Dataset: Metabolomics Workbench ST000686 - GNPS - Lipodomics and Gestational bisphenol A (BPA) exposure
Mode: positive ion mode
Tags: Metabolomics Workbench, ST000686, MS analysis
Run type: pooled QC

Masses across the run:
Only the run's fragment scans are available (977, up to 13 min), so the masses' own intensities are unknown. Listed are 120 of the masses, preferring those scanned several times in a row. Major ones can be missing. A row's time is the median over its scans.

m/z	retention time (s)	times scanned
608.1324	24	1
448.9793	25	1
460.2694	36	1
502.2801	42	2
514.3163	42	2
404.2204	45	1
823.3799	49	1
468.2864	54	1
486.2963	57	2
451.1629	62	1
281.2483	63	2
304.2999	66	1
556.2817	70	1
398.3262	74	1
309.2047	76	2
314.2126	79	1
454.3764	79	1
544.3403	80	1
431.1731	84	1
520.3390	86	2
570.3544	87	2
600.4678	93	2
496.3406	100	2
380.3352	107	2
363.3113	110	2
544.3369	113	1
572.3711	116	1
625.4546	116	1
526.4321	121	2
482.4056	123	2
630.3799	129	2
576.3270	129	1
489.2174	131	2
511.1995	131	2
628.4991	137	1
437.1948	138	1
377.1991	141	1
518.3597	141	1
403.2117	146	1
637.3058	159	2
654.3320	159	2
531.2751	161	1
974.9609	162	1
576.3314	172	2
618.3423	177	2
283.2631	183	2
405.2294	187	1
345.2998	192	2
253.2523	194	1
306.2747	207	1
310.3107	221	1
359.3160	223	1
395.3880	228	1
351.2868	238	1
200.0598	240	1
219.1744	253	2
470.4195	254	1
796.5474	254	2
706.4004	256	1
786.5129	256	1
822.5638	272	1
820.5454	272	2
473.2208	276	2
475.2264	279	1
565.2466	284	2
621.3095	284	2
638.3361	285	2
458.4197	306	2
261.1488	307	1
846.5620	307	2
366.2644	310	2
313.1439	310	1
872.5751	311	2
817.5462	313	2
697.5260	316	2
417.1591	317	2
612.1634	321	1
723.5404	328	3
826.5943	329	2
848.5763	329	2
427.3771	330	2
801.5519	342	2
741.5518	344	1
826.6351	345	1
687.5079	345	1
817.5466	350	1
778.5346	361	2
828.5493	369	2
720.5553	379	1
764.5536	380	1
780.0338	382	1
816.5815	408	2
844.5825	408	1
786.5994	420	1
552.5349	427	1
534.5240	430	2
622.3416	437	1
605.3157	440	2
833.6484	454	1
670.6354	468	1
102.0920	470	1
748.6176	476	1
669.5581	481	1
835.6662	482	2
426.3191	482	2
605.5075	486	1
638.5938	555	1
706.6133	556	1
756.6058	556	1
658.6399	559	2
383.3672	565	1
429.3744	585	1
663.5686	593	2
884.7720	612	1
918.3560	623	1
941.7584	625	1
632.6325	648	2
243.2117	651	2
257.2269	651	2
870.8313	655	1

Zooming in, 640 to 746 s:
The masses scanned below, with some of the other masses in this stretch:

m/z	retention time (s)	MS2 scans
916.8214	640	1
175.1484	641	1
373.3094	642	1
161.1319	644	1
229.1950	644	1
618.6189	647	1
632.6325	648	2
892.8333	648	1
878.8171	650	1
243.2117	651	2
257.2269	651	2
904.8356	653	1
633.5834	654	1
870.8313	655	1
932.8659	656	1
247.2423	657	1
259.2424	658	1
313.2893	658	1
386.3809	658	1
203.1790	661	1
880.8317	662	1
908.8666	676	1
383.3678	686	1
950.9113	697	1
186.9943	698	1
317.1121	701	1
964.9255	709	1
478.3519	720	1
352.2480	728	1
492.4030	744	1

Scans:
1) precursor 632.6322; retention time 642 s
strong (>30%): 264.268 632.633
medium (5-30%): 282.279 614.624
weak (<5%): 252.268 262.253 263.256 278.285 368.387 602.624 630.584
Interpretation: Level 3: Cer 18:1;O2/24:0 | C42H83NO3 | [M+H-H2O]+. Double-bond positions are not determined.
Assigned peaks: 252.268 = C17H34N+; 264.268 = C18H34N+; 278.285 = C19H36N+; 282.279 = C18H36NO+; 602.624 = C41H80NO+ loss of CH2O; 614.624 = C42H80NO+ loss of H2O; 632.633 = C42H82NO2+ (precursor)

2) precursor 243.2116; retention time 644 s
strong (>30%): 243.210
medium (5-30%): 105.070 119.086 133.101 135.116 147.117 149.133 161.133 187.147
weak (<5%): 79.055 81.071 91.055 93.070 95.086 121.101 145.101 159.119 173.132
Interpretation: Composition C18H27+; not identified further.
Assigned peaks: 79.055 = C6H7+ loss of C12H20; 81.071 = C6H9+ loss of C12H18; 91.055 = C7H7+ loss of C11H20; 93.070 = C7H9+ loss of C11H18; 95.086 = C7H11+ loss of C11H16; 105.070 = C8H9+ loss of C10H18; 119.086 = C9H11+ loss of C9H16; 121.101 = C9H13+ loss of C9H14; 133.101 = C10H13+ loss of C8H14; 135.116 = C10H15+ loss of C8H12; 145.101 = C11H13+ loss of C7H14; 147.117 = C11H15+ loss of C7H12; 149.133 = C11H17+ loss of C7H10; 161.133 = C12H17+ loss of C6H10; 173.132 = C13H17+ loss of C5H10; 187.147 = C14H19+ loss of C4H8; 243.210 = C18H27+ (precursor)

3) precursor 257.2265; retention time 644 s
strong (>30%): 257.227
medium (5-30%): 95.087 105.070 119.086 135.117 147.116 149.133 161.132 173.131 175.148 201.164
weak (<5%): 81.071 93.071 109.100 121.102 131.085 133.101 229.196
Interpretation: Composition C19H29+; not identified further. Likely class: Steroids and steroid derivatives.
Assigned peaks: 81.071 = C6H9+ loss of C13H20; 93.071 = C7H9+ loss of C12H20; 95.087 = C7H11+ loss of C12H18; 105.070 = C8H9+ loss of C11H20; 109.100 = C8H13+ loss of C11H16; 119.086 = C9H11+ loss of C10H18; 121.102 = C9H13+ loss of C10H16; 131.085 = C10H11+ loss of C9H18; 133.101 = C10H13+ loss of C9H16; 135.117 = C10H15+ loss of C9H14; 147.116 = C11H15+ loss of C8H14; 149.133 = C11H17+ loss of C8H12; 161.132 = C12H17+ loss of C7H12; 175.148 = C13H19+ loss of C6H10; 201.164 = C15H21+ loss of C4H8; 229.196 = C17H25+ loss of C2H4; 257.227 = C19H29+ (precursor)
Candidates, with the chance of each: Androstane-3,17-diol, CC12CCC3C(CCC4CC(O)CCC43C)C1CCC2O as [M+H-2H2O]+, p=0.17; CC12CCCC1C1CC=C3CC(O)CCC3(C)C1CC2 as [M+H-H2O]+, p=0.09; CC12CCCC=C1CCC1C2CCC2(C)C(O)CCC12 as [M+H-H2O]+, p=0.09; not listed, p=0.65

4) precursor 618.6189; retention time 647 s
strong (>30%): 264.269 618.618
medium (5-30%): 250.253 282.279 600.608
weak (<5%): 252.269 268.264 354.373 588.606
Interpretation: Lipid: Cer 18:1;O2/23:0 (C41H81NO3, [M+H-H2O]+).
Assigned peaks: 250.253 = C17H32N+; 252.269 = C17H34N+; 264.269 = C18H34N+; 282.279 = C18H36NO+; 588.606 = C40H78NO+ loss of CH2O; 600.608 = C41H78NO+ loss of H2O; 618.618 = C41H80NO2+ (precursor)

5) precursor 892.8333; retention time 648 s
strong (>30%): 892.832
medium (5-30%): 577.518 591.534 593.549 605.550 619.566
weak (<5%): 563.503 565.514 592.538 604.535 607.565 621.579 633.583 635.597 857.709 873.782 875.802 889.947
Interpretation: triacylglycerol; TG 53:1; C56H106O6; [M+NH4]+. Sum composition; the individual chains are not resolved.
Assigned peaks: 563.503 = C36H67O4+; 577.518 = C37H69O4+; 591.534 = C38H71O4+; 593.549 = C38H73O4+; 605.550 = C39H73O4+; 607.565 = C39H75O4+; 619.566 = C40H75O4+; 635.597 = C41H79O4+; 892.832 = C56H110NO6+ (precursor)

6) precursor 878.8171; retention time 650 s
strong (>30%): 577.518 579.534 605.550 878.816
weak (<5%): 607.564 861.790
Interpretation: [M+NH4]+ of TG 52:1, C55H104O6 (rule-based lipid annotation). Only the total of carbons and double bonds is known.
Assigned peaks: 577.518 = C37H69O4+; 579.534 = C37H71O4+; 605.550 = C39H73O4+; 607.564 = C39H75O4+; 878.816 = C55H108NO6+ (precursor)

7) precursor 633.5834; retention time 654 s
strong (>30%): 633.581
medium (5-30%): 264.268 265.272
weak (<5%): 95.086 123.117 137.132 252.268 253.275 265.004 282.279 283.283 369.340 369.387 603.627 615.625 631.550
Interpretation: Small ions: 123.117 C9H15+, 95.086 C7H11+.

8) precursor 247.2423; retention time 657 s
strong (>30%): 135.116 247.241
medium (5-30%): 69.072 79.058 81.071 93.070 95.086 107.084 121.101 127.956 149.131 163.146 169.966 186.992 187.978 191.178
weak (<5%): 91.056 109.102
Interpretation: Composition C18H31+; not identified further.

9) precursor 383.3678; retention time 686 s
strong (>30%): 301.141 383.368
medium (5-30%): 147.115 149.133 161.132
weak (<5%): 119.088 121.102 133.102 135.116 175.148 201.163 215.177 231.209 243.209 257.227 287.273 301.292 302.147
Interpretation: Small ions: 149.133 C11H17+, 133.102 C10H13+, 121.102 C9H13+.

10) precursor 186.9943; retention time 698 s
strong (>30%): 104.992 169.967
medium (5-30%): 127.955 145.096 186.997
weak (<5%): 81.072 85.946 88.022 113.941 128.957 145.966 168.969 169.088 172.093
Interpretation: Losses from the precursor: NH3 to 169.967.

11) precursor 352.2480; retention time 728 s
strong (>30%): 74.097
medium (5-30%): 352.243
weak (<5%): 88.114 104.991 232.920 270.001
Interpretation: Composition C20H34NO4+; not identified further. This scan alone may not settle the call.
Assigned peaks: 74.097 = C4H12N+

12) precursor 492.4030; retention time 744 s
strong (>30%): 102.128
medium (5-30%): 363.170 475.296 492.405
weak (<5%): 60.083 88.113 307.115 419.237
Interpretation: Small ions: 102.128 C6H16N+. Formula candidates: C30H54NO4+ 0.35.

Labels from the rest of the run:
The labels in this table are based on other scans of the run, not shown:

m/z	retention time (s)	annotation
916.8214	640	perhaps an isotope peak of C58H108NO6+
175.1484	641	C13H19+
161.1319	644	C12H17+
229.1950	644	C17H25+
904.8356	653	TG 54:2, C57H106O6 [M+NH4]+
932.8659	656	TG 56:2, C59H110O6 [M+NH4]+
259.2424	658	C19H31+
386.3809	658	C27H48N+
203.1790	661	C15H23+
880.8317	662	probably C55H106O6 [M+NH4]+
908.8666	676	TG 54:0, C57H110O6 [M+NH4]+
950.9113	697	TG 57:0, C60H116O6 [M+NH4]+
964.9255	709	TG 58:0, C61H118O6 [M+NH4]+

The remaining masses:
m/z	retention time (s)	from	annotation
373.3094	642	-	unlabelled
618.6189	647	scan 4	Cer 18:1;O2/23:0, C41H81NO3 [M+H-H2O]+
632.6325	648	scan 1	Cer 18:1;O2/24:0, C42H83NO3 [M+H-H2O]+
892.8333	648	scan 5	TG 53:1, C56H106O6 [M+NH4]+
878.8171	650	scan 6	TG 52:1, C55H104O6 [M+NH4]+
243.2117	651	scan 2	C18H27+
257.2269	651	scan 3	C19H29+
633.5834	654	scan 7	unlabelled
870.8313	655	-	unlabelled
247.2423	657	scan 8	probably C18H31+
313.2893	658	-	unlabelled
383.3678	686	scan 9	unlabelled
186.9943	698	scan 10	unlabelled
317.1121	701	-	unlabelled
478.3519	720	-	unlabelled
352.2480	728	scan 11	probably C20H34NO4+
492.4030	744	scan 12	unlabelled